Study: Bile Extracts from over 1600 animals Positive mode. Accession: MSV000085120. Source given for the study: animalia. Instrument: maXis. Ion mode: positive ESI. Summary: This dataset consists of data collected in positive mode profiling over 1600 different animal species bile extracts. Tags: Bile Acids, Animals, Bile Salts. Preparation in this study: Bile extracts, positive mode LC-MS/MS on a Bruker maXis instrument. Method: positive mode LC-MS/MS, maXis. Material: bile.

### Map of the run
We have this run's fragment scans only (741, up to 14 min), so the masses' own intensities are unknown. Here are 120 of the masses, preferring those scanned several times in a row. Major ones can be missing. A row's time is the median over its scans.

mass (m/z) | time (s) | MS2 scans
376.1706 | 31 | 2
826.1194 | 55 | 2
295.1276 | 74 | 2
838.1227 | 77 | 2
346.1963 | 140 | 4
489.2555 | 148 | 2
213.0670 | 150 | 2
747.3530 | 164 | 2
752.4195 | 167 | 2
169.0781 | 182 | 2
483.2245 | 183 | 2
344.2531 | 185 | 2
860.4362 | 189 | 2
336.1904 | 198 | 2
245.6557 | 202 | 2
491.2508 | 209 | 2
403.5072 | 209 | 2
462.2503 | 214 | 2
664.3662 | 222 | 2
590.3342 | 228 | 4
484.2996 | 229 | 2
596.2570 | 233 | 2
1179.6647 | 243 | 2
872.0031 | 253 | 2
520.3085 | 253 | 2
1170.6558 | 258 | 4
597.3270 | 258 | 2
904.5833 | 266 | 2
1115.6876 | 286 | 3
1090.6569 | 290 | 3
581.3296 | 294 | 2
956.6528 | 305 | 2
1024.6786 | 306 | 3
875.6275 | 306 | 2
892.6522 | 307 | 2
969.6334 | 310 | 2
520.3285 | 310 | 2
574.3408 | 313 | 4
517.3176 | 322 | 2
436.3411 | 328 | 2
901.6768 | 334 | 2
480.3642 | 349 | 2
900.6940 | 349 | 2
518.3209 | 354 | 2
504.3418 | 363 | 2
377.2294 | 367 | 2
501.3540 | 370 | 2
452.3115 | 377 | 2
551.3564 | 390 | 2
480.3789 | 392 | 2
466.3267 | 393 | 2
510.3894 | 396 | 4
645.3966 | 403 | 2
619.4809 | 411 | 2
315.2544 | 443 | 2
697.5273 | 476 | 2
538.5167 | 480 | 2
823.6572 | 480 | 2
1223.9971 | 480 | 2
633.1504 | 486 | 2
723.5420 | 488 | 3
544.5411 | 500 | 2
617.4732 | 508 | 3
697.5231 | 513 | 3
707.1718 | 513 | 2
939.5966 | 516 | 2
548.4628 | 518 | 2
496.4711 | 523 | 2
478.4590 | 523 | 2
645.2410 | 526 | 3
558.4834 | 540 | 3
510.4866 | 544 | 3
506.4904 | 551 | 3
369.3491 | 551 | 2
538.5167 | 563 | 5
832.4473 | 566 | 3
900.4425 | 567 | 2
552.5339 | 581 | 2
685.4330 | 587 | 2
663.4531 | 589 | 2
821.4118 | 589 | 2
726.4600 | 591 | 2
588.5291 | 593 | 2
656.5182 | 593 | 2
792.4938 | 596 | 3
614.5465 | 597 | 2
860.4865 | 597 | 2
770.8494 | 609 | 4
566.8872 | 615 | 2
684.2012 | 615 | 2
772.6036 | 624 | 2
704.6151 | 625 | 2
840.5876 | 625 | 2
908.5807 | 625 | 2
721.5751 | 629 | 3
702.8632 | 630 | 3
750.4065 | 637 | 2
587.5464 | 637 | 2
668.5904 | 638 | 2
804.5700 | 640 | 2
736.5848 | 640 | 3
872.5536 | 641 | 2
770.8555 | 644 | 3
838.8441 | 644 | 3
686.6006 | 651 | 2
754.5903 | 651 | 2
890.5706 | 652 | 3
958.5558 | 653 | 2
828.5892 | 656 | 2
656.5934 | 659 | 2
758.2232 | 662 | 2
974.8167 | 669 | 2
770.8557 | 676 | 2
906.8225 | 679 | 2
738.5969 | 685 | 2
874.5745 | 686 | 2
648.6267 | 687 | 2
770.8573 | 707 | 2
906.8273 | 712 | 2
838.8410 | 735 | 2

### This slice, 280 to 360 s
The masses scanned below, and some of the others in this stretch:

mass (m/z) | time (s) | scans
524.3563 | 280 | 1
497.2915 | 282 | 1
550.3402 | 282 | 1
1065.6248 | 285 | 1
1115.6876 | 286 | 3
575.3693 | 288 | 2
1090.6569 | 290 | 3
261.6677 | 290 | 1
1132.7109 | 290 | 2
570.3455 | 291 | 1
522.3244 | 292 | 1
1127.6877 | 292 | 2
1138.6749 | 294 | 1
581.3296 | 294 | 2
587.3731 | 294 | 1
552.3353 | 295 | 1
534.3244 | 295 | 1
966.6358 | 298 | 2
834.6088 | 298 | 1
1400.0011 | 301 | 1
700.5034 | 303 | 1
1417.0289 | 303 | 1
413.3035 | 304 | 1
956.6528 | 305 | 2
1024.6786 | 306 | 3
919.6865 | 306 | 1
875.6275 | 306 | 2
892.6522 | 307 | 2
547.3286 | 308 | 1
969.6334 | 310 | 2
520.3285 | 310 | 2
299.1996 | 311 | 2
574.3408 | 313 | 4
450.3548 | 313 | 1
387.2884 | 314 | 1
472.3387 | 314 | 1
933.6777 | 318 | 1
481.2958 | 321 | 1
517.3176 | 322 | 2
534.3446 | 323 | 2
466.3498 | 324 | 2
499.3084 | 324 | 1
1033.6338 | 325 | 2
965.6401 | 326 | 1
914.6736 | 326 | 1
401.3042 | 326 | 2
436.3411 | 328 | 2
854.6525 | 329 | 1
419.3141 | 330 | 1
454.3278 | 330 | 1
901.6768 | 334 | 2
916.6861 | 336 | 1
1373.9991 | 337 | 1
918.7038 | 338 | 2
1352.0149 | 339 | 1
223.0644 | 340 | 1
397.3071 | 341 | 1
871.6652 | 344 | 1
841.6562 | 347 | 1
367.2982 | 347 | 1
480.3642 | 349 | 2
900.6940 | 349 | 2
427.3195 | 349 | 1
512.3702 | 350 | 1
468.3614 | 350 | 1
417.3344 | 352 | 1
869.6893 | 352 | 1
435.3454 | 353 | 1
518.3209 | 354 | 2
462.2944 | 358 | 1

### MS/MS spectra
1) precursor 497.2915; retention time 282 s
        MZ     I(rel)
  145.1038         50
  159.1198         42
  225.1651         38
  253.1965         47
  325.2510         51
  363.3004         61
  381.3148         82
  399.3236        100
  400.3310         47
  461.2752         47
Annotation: The ion is C27H45O6S+. Estimated probability 1.00. Likely class: Steroids and steroid derivatives.
Annotated peaks: m/z 145.1038 C8H17S+ | m/z 159.1198 C9H19S+ | m/z 225.1651 C17H21+ | m/z 325.2510 C23H33O+ | m/z 399.3236 C27H43O2+ (H2O4S lost) | m/z 461.2752 C27H41O4S+ (2 H2O lost)

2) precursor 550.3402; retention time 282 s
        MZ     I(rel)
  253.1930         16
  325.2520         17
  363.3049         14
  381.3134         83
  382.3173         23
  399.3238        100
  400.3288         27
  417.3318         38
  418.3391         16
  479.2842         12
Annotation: The ion is C27H52NO8S+.

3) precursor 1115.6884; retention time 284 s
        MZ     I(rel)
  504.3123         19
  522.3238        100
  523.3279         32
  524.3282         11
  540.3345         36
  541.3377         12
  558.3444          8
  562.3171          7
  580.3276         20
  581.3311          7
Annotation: The ion is C58H103N2O14S2+. This ion alone may not settle the call. Much of the strong signal is not assigned to this ion.

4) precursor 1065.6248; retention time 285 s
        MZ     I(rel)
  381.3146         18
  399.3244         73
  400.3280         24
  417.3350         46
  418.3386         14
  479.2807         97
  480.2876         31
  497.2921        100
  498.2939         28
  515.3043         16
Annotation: The ion is C54H97O16S2+. Estimated probability 1.00. Likely class: Steroids and steroid derivatives.
Possible structures for C27H48O8S [2M+H]+ (probability): 5b-Cyprinol sulfate, CC(CCCC(CO)COS(=O)(=O)O)C1CCC2C3C(O)CC4CC(O)CCC4(C)C3CC(O)C12C, p=0.24 | CC(CCCC(CO)COS(=O)(=O)O)C1CCC2C3C(O)CC4CC(O)CCC4(C)C3C(O)CC12C, p=0.07 | CC(CCCC(C)(O)COS(=O)(=O)O)C1CCC2C3C(O)CC4CC(O)CCC4(C)C3CC(O)C12C, p=0.03 | other, p=0.66
Annotated peaks: m/z 381.3146 C27H41O+ | m/z 399.3244 C27H43O2+ | m/z 417.3350 C27H45O3+

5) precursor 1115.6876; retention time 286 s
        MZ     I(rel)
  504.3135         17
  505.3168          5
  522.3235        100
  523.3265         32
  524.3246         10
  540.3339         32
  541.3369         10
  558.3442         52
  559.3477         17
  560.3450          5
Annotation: The ion is C58H103N2O14S2+. Much of the strong signal is not assigned to this ion.

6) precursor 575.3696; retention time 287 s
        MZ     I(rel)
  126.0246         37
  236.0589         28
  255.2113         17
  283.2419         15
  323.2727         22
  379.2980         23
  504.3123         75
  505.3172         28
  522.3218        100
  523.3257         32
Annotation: C29H55N2O7S+; most likely C29H51NO7S as [M+NH4]+. No structure assigned. Estimated probability 0.98. Likely class: Steroids and steroid derivatives.
Possible structures for C29H51NO7S [M+NH4]+ (probability): CC(CCC(O)C(C)C(=O)NCCS(=O)(=O)O)C1CCC2C3C(O)CC4CC(O)CCC4(C)C3CCC12C (in silico), p=0.17 | other, p=0.83
Annotated peaks: m/z 255.2113 C19H27+ | m/z 323.2727 C19H35N2O2+ | m/z 504.3123 C29H46NO4S+ | m/z 522.3218 C29H48NO5S+ (2 H2O + NH3 lost)

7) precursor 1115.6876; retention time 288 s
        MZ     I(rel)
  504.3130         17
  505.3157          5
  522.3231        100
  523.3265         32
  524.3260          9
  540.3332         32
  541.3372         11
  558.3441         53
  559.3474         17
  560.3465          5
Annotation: The ion is C58H103N2O14S2+. Much of the strong signal is not assigned to this ion.

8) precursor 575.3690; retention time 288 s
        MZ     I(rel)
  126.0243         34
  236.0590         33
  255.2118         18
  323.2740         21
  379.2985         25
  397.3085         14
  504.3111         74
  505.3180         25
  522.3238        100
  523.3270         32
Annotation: C29H55N2O7S+; most likely C29H51NO7S as [M+NH4]+. No structure assigned. Estimated probability 0.98. Likely class: Steroids and steroid derivatives.
Possible structures for C29H51NO7S [M+NH4]+ (probability): CC(CCC(O)C(C)C(=O)NCCS(=O)(=O)O)C1CCC2C3C(O)CC4CC(O)CCC4(C)C3CCC12C (in silico), p=0.17 | other, p=0.83
Annotated peaks: m/z 236.0590 C8H14NO5S+ | m/z 255.2118 C19H27+ | m/z 504.3111 C29H46NO4S+ | m/z 505.3180 C26H49O7S+ (C3H6N2 lost) | m/z 522.3238 C29H48NO5S+ (2 H2O + NH3 lost)

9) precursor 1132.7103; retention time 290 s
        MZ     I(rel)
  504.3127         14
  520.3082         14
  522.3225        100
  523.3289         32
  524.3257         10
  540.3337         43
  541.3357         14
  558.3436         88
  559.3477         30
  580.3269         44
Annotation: Comes out with scan 6, and the two masses fit one molecule, C29H51NO7S, as [M+NH4]+ there and [2M+NH4]+ here. The ion is then C58H106N3O14S2+.

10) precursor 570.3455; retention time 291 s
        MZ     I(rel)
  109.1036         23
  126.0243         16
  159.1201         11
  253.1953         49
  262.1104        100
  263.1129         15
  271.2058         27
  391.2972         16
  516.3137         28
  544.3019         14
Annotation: C30H52NO7S+; most likely C30H51NO7S as [M+H]+. No structure assigned. Estimated probability 0.75. Likely class: Steroids and steroid derivatives.
Annotated peaks: m/z 159.1201 C9H19S+ | m/z 253.1953 C19H25+ | m/z 271.2058 C19H27O+ | m/z 391.2972 C28H39O+ | m/z 516.3137 C30H46NO4S+ (3 H2O lost)

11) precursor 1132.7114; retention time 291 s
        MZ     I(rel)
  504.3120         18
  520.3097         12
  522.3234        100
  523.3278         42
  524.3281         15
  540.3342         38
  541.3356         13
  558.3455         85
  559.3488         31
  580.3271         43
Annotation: Elutes with scan 6, and the two masses fit one molecule, C29H51NO7S, as [M+NH4]+ there and [2M+NH4]+ here. That would make the ion C58H106N3O14S2+.

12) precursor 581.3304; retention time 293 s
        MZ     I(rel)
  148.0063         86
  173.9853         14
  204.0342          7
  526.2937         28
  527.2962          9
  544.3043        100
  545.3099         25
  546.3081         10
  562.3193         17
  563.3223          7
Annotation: Best ion formula, uncertain: C29H51NNaO7S+. The selected precursor is its M+1 isotope peak. Estimated probability 0.82.

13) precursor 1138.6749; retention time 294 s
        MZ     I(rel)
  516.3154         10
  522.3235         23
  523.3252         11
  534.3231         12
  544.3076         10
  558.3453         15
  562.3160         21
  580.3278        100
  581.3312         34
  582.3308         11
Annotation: Best ion formula, uncertain: C58H102N2NaO14S2+. The selected precursor is its M+1 isotope peak.

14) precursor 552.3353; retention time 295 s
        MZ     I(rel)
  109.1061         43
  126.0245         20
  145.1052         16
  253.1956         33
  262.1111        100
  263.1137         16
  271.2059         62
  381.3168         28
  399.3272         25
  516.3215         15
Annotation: Comes out with scan 10, and the two masses fit one molecule, C30H51NO7S, as [M+H]+ there and [M+H-H2O]+ here. So this ion is probably C30H50NO6S+.
Annotated peaks: m/z 145.1052 C8H17S+ | m/z 253.1956 C19H25+ | m/z 271.2059 C19H27O+ | m/z 516.3215 C30H46NO4S+ (2 H2O lost)

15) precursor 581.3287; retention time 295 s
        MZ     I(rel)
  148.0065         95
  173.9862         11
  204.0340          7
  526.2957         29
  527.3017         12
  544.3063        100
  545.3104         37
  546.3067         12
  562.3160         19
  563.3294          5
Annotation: Best ion formula, uncertain: C29H51NNaO7S+. The selected precursor is its M+1 isotope peak. Estimated probability 0.81.

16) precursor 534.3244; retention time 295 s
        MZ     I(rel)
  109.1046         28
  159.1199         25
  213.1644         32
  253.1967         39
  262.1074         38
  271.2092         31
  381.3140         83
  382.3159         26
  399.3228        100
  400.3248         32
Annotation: Comes out with scan 10, and the two masses fit one molecule, C30H51NO7S, as [M+H]+ there and [M+H-2H2O]+ here. So this ion is probably C30H48NO5S+.
Annotated peaks: m/z 159.1199 C9H19S+ | m/z 213.1644 C16H21+ | m/z 262.1074 C14H16NO4+ | m/z 381.3140 C27H41O+ (C3H7NO4S lost) | m/z 399.3228 C27H43O2+ (C3H5NO3S lost)

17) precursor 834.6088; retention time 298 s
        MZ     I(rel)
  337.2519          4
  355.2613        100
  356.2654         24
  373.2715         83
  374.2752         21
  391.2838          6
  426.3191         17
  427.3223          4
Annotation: The ion is C48H84NO10+. Estimated probability 0.97. Likely class: Steroids and steroid derivatives.
Annotated peaks: m/z 337.2519 C24H33O+ | m/z 355.2613 C24H35O2+ | m/z 373.2715 C24H37O3+ | m/z 391.2838 C24H39O4+

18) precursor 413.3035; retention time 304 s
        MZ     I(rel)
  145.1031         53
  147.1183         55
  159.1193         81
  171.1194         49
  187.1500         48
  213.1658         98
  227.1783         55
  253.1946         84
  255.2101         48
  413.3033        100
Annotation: The ion is C27H41O3+. Estimated probability 0.99.
Possible structures for C27H44O5 [M+H-2H2O]+ (probability): CC(C=CCC(C)C1CCC2C3C(O)CC4CC(O)CCC4(C)C3CC(O)C12C)C(=O)O, p=0.11 | other, p=0.89
Annotated peaks: m/z 145.1031 C11H13+ | m/z 147.1183 C11H15+ | m/z 171.1194 C13H15+ | m/z 187.1500 C14H19+ | m/z 213.1658 C16H21+ | m/z 227.1783 C17H23+ (C10H18O3 lost) | m/z 253.1946 C19H25+ (C8H16O3 lost) | m/z 255.2101 C19H27+ (C8H14O3 lost) | m/z 413.3033 C27H41O3+ precursor

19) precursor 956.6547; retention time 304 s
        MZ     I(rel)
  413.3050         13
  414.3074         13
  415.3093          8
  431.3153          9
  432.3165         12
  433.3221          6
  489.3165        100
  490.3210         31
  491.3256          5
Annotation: Best ion formula, uncertain: C54H92NaO12+. The selected precursor is its M+1 isotope peak. Estimated probability 0.67.

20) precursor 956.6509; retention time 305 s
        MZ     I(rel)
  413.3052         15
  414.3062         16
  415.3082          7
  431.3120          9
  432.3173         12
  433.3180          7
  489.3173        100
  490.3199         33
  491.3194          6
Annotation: Best ion formula, uncertain: C54H92NaO12+. The selected precursor is its M+1 isotope peak. Estimated probability 0.59.

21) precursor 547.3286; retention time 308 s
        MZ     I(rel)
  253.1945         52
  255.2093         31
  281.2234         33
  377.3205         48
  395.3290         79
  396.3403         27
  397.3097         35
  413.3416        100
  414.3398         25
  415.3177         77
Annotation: The ion is C28H51O8S+. This scan alone may not settle the call. Estimated probability 0.94.
Annotated peaks: m/z 253.1945 C19H25+ | m/z 255.2093 C19H27+ | m/z 377.3205 C25H45S+ (C3H6O8 lost) | m/z 397.3097 C27H41O2+ | m/z 413.3416 C25H49O2S+ (C3H2O6 lost) | m/z 415.3177 C27H43O3+

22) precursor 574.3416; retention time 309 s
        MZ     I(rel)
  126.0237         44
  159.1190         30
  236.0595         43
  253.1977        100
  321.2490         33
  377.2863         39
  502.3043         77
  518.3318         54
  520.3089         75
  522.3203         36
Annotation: Level 3: C29H51NO8S | [M+H]+ | CC(CCC(O)C(C)C(=O)NCCS(=O)(=O)O)C1CCC2C3C(O)CC4CC(O)CCC4(C)C3CC(O)C12C or isomer.
Annotated peaks: m/z 126.0237 C2H8NO3S+ | m/z 236.0595 C8H14NO5S+ | m/z 520.3089 C29H46NO5S+ (3 H2O lost)

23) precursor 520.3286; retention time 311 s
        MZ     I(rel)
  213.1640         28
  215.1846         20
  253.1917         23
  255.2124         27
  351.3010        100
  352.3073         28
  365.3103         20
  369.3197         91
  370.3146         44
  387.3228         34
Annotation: Best ion formula, uncertain: C26H50NO7S+. Estimated probability 0.58.
Annotated peaks: m/z 213.1640 C16H21+ | m/z 215.1846 C13H27S+ | m/z 369.3197 C23H45OS+ (C3H5NO6 lost)

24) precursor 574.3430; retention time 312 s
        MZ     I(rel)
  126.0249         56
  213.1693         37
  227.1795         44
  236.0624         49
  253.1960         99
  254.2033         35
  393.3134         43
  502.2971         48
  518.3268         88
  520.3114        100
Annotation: [M+H]+ of C29H51NO8S; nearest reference CC(CCC(O)C(C)C(=O)NCCS(=O)(=O)O)C1CCC2C3C(O)CC4CC(O)CCC4(C)C3CC(O)C12C, or a close isomer.
Annotated peaks: m/z 213.1693 C13H25S+ | m/z 227.1795 C17H23+ | m/z 253.1960 C19H25+ | m/z 502.2971 C29H44NO4S+ | m/z 520.3114 C29H46NO5S+ (3 H2O lost)

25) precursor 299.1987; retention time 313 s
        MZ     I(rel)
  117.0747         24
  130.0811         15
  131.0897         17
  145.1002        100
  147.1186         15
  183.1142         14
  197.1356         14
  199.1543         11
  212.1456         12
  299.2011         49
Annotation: The ion is C20H27O2+. This scan alone may not settle the call.

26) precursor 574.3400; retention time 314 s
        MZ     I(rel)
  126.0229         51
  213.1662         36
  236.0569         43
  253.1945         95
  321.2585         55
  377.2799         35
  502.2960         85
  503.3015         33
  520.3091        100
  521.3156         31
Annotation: Level 3: C29H51NO8S | [M+H]+ | CC(CCC(O)C(C)C(=O)NCCS(=O)(=O)O)C1CCC2C3C(O)CC4CC(O)CCC4(C)C3CC(O)C12C or isomer.
Annotated peaks: m/z 126.0229 C2H8NO3S+ | m/z 253.1945 C19H25+ | m/z 321.2585 C21H37S+ | m/z 502.2960 C29H44NO4S+ | m/z 520.3091 C29H46NO5S+ (3 H2O lost) | m/z 521.3156 C26H49O8S+ (C3H3N lost)

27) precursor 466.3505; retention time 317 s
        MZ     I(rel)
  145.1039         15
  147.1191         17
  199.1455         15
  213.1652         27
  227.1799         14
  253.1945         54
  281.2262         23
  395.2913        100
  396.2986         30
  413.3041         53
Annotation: C27H48NO5+; most likely C27H44O5 as [M+NH4]+. No structure assigned. Estimated probability 0.89. Likely class: Steroids and steroid derivatives.
Possible structures for C27H44O5 [M+NH4]+ (probability): CC(=CCCC(C)C1CCC2C3C(O)CC4CC(O)CCC4(C)C3CC(O)C12C)C(=O)O, p=0.31 | C=CCC1C(O)C2C(CC(O)C3(C)C(C(C)CCC(=O)O)CCC23)C2(C)CCC(O)CC12, p=0.07 | other, p=0.62
Annotated peaks: m/z 147.1191 C11H15+ | m/z 213.1652 C16H21+ | m/z 227.1799 C17H23+ | m/z 253.1945 C19H25+ | m/z 395.2913 C27H39O2+ | m/z 413.3041 C27H41O3+ (2 H2O + NH3 lost)

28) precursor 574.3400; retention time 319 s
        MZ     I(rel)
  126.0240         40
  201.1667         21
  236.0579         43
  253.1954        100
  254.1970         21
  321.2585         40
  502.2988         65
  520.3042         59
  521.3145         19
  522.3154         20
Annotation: [M+H]+ of C29H51NO8S; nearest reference C1CC2C3C(O)CC4CC(O)CCC4(C)C3CC(O)C2(C)C1C(C)CCC(O)C(C)C(=O)NCCS(=O)(=O)O, or a close isomer.
Annotated peaks: m/z 126.0240 C2H8NO3S+ | m/z 253.1954 C19H25+ | m/z 321.2585 C21H37S+ | m/z 502.2988 C29H44NO4S+ | m/z 521.3145 C26H49O8S+ (C3H3N lost)

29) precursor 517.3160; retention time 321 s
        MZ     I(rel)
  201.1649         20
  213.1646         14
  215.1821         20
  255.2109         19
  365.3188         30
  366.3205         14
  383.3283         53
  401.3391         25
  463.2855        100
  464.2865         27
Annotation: C27H49O7S+; most likely C27H48O7S as [M+H]+. No structure assigned. Estimated probability 0.86. Likely class: Steroids and steroid derivatives.
Possible structures for C27H48O7S [M+H]+ (probability): CC(CCCC(C)C1CCC2C3C(O)CC4CC(O)CCC4(C)C3CC(O)C12C)COS(=O)(=O)O (in silico), p=0.13 | other, p=0.87
Annotated peaks: m/z 201.1649 C15H21+ | m/z 213.1646 C16H21+ | m/z 255.2109 C19H27+ | m/z 463.2855 C27H43O4S+ (3 H2O lost)

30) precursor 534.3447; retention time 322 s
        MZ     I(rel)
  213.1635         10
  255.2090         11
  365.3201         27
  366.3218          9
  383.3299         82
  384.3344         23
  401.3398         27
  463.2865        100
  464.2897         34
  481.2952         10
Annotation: Appears at about the same time as scan 29, and together they fit one molecule, C27H48O7S, as [M+H]+ there and [M+NH4]+ here. The ion is then C27H52NO7S+.
Annotated peaks: m/z 213.1635 C16H21+ | m/z 255.2090 C19H27+ | m/z 463.2865 C27H43O4S+ | m/z 481.2952 C27H45O5S+ (2 H2O + NH3 lost)

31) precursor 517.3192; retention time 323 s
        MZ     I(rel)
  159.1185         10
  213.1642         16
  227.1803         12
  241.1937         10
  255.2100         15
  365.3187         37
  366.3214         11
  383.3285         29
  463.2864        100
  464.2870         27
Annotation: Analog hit: 5beta-Cholestane-3alpha,7alpha,12alpha,26-tetrol | CC(CO)CCCC(C)C1CCC2C3C(O)CC4CC(O)CCC4(C)C3CC(O)C12C | [M+H]+ | delta +79.9568 | +O3S. Likely C27H48O7S, observed as [M+H]+. Treat the relationship as a lead only.
Annotated peaks: m/z 159.1185 C12H15+ | m/z 213.1642 C16H21+ | m/z 227.1803 C17H23+ | m/z 241.1937 C18H25+ | m/z 255.2100 C19H27+ | m/z 463.2864 C27H43O4S+ (3 H2O lost)

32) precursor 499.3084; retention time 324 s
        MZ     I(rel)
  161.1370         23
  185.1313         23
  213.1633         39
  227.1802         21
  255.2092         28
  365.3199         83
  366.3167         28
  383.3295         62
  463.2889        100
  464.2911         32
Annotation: Appears at about the same time as scan 29, and together they fit one molecule, C27H48O7S, as [M+H]+ there and [M+H-H2O]+ here. The ion is then C27H47O6S+.
Annotated peaks: m/z 161.1370 C9H21S+ | m/z 185.1313 C14H17+ | m/z 213.1633 C16H21+ | m/z 227.1802 C17H23+ | m/z 255.2092 C19H27+ | m/z 463.2889 C27H43O4S+ (2 H2O lost)

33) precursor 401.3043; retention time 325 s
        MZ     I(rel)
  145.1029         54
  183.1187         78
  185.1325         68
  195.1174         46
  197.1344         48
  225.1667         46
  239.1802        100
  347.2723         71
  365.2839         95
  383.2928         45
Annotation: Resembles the [M+H-2H2O]+ spectrum of 5beta-Bufol (CC(CCCC(C)(O)CO)C1CCC2C3C(O)CC4CC(O)CCC4(C)C3CC(O)C12C, m/z 417.3363); the precursor differs by -CH4. Ion formula C26H41O3+. The link is tentative.
Annotated peaks: m/z 145.1029 C11H13+ | m/z 183.1187 C14H15+ | m/z 185.1325 C14H17+ | m/z 195.1174 C15H15+ | m/z 197.1344 C15H17+ | m/z 225.1667 C17H21+ (C9H20O3 lost) | m/z 239.1802 C18H23+ (C8H18O3 lost) | m/z 347.2723 C26H35+ (3 H2O lost) | m/z 365.2839 C26H37O+ (2 H2O lost) | m/z 383.2928 C26H39O2+ (H2O lost)

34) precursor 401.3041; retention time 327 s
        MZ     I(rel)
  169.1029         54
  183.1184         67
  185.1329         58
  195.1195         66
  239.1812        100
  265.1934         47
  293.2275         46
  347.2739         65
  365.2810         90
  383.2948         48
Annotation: The ion is C26H41O3+. Estimated probability 0.99. Likely class: Steroids and steroid derivatives.
Annotated peaks: m/z 169.1029 C13H13+ | m/z 183.1184 C14H15+ | m/z 185.1329 C14H17+ | m/z 195.1195 C15H15+ | m/z 239.1812 C18H23+ (C8H18O3 lost) | m/z 347.2739 C26H35+ (3 H2O lost) | m/z 365.2810 C26H37O+ (2 H2O lost) | m/z 383.2948 C26H39O2+ (H2O lost)

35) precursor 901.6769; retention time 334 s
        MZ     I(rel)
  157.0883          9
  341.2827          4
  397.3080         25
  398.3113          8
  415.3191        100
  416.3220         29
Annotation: Best ion formula, uncertain: C54H93O10+. Estimated probability 0.77. Likely class: Steroids and steroid derivatives.
Possible structures for C27H46O5 [2M+H]+ (probability): 3alpha,7alpha,24-trihydroxy-5beta-cholestan-26-oic acid, CC(CCC(O)C(C)C(=O)O)C1CCC2C3C(O)CC4CC(O)CCC4(C)C3CCC12C, p=0.21 | CC(CCC(O)C(C)C(=O)O)C1CCC2C3CC(O)C4CC(O)CCC4(C)C3CCC12C, p=0.06 | 3alpha,12alpha,24R-Trihydroxy-5beta-cholestan-26-oic acid, CC(CCC(O)C(C)C(=O)O)C1CCC2C3CCC4CC(O)CCC4(C)C3CC(O)C12C, p=0.06 | other, p=0.67
Annotated peaks: m/z 341.2827 C24H37O+ | m/z 397.3080 C27H41O2+ | m/z 415.3191 C27H43O3+

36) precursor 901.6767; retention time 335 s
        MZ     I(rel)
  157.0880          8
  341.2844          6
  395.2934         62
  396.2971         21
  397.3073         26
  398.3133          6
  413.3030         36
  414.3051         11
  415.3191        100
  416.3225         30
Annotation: Best ion formula, uncertain: C54H93O10+. Estimated probability 0.88. Likely class: Steroids and steroid derivatives.
Possible structures for C27H46O5 [2M+H]+ (probability): 3alpha,7alpha,24-trihydroxy-5beta-cholestan-26-oic acid, CC(CCC(O)C(C)C(=O)O)C1CCC2C3C(O)CC4CC(O)CCC4(C)C3CCC12C, p=0.06 | 3alpha,12alpha,24R-Trihydroxy-5beta-cholestan-26-oic acid, CC(CCC(O)C(C)C(=O)O)C1CCC2C3CCC4CC(O)CCC4(C)C3CC(O)C12C, p=0.05 | other, p=0.89
Annotated peaks: m/z 157.0880 C8H13O3+ | m/z 341.2844 C24H37O+ | m/z 395.2934 C27H39O2+ | m/z 397.3073 C27H41O2+ | m/z 413.3030 C27H41O3+ | m/z 415.3191 C27H43O3+

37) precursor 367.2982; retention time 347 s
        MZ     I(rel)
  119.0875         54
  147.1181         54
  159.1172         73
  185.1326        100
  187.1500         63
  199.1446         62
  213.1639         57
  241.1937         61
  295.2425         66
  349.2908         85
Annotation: Best ion formula, uncertain: C26H39O+. Estimated probability 0.53.
Annotated peaks: m/z 119.0875 C9H11+ | m/z 147.1181 C11H15+ | m/z 159.1172 C12H15+ | m/z 185.1326 C14H17+ (C12H22O lost) | m/z 187.1500 C14H19+ (C12H20O lost) | m/z 213.1639 C16H21+ (C10H18O lost) | m/z 241.1937 C18H25+ (C8H14O lost) | m/z 295.2425 C22H31+ (C4H8O lost) | m/z 349.2908 C26H37+ (H2O lost)

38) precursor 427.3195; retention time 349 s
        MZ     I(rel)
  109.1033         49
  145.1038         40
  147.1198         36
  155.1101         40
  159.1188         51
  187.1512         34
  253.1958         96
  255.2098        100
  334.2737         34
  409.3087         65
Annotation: The ion is C28H43O3+. Estimated probability 0.99. Likely class: Steroids and steroid derivatives.
Annotated peaks: m/z 109.1033 C8H13+ | m/z 159.1188 C12H15+ | m/z 253.1958 C19H25+ (C9H18O3 lost) | m/z 255.2098 C19H27+ (C9H16O3 lost) | m/z 409.3087 C28H41O2+ (H2O lost)

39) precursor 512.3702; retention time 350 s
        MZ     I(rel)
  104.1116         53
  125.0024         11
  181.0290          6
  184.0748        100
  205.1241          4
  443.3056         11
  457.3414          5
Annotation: C25H55NO7P+; most likely C25H54NO7P as [M+H]+. No structure assigned. Estimated probability 0.93. Likely class: Glycerophospholipids.
Possible structures for C25H54NO7P [M+H]+ (probability): 1-O-(2-methoxyhexadecyl)-glycerol-3-phosphocholine, CCCCCCCCCCCCCCC(COCC(O)COP(=O)([O-])OCC[N+](C)(C)C)OC, p=0.47 | other, p=0.53
Annotated peaks: m/z 205.1241 C13H17O2+

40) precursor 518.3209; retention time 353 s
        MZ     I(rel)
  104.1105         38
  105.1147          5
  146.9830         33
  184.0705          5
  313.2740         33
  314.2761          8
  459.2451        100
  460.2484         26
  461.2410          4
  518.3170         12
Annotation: [M+Na]+ of LPC 16:0, C24H50NO7P. Estimated probability 0.94.
Annotated peaks: m/z 313.2740 C19H37O3+ | m/z 459.2451 C21H41NaO7P+ (C3H9N lost)

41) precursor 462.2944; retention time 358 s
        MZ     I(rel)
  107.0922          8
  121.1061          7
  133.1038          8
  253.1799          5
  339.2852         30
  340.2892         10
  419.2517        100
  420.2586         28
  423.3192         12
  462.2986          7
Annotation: Best ion formula, uncertain: C23H45NO6P+. This ion alone may not settle the call.

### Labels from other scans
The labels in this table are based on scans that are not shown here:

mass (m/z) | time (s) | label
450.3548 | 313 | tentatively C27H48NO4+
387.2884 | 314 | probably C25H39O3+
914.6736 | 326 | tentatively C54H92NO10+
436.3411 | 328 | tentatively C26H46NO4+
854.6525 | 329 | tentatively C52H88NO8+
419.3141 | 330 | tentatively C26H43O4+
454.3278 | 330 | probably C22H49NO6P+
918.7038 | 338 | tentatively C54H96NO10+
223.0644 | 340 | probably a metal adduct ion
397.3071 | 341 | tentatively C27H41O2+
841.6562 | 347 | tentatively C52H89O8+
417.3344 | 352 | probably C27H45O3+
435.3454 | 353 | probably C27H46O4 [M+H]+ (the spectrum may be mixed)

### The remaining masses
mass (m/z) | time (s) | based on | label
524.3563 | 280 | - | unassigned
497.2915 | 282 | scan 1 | C27H45O6S+
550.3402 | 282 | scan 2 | probably C27H52NO8S+
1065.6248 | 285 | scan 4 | C54H97O16S2+
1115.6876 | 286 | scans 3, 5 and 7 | probably C58H103N2O14S2+ (the spectrum may be mixed)
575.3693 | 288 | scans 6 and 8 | probably C29H51NO7S [M+NH4]+
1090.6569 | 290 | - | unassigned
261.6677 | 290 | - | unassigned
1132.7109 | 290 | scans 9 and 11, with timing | probably [2M+NH4]+ of the molecule that gives 575.3693 (C29H51NO7S)
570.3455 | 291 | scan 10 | probably C30H51NO7S [M+H]+
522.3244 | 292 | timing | probably [M+H-2H2O]+ of the molecule that gives 575.3693 (C29H51NO7S)
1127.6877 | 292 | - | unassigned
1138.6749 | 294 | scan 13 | perhaps an isotope peak of C58H102N2NaO14S2+
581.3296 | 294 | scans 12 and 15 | perhaps an isotope peak of C29H51NNaO7S+
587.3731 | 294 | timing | probably [M+NH4]+ of the molecule that gives 570.3455 (C30H51NO7S)
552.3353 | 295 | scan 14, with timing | probably [M+H-H2O]+ of the molecule that gives 570.3455 (C30H51NO7S)
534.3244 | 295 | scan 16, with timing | probably [M+H-2H2O]+ of the molecule that gives 570.3455 (C30H51NO7S)
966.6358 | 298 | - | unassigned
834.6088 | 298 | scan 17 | C48H84NO10+
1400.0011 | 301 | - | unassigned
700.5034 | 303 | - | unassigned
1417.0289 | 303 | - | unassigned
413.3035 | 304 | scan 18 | C27H41O3+
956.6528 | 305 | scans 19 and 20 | perhaps an isotope peak of C54H92NaO12+
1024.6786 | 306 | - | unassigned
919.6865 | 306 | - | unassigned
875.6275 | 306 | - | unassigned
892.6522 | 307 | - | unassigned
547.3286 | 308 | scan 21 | probably C28H51O8S+
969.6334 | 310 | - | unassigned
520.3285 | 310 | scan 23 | tentatively C26H50NO7S+
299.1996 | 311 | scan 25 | probably C20H27O2+
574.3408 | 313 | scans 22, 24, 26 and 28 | tentatively CC(CCC(O)C(C)C(=O)NCCS(=O)(=O)O)C1CCC2C3C(O)CC4CC(O)CCC4(C)C3CC(O)C12C or an isomer, C29H51NO8S [M+H]+
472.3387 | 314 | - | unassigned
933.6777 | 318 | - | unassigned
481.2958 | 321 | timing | probably [M+H-2H2O]+ of the molecule that gives 517.3176 (C27H48O7S)
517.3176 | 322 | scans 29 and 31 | probably C27H48O7S [M+H]+
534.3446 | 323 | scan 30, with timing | probably [M+NH4]+ of the molecule that gives 517.3176 (C27H48O7S)
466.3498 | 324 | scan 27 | probably C27H44O5 [M+NH4]+
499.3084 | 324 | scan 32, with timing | probably [M+H-H2O]+ of the molecule that gives 517.3176 (C27H48O7S)
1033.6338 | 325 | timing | probably [2M+H]+ of the molecule that gives 517.3176 (C27H48O7S)
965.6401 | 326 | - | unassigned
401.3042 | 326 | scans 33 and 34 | C26H41O3+
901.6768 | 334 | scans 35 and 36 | tentatively C54H93O10+
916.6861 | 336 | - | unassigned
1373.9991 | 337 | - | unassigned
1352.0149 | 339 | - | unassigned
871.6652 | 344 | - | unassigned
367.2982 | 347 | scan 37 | tentatively C26H39O+
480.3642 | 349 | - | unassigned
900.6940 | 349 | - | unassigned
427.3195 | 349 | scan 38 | C28H43O3+
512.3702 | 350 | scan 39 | probably C25H54NO7P [M+H]+
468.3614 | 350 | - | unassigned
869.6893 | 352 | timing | probably [2M+H]+ of the molecule that gives 435.3454 (C27H46O4)
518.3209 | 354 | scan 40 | LPC 16:0, C24H50NO7P [M+Na]+
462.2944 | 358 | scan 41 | tentatively C23H45NO6P+

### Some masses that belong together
- At 288 s, 3 masses probably come from one molecule, C29H51NO7S: 575.3693 [M+NH4]+, 522.3244 [M+H-2H2O]+ and 1132.7109 [2M+NH4]+.
- At 291 s, 4 masses probably come from one molecule, C30H51NO7S: 570.3455 [M+H]+, 587.3731 [M+NH4]+, 552.3353 [M+H-H2O]+ and 534.3244 [M+H-2H2O]+.
- At 322 s, 5 masses probably come from one molecule, C27H48O7S: 517.3176 [M+H]+, 534.3446 [M+NH4]+, 499.3084 [M+H-H2O]+, 481.2958 [M+H-2H2O]+ and 1033.6338 [2M+H]+.
- At 353 s, 2 masses probably come from one molecule, C27H46O4: 435.3454 [M+H]+ and 869.6893 [2M+H]+.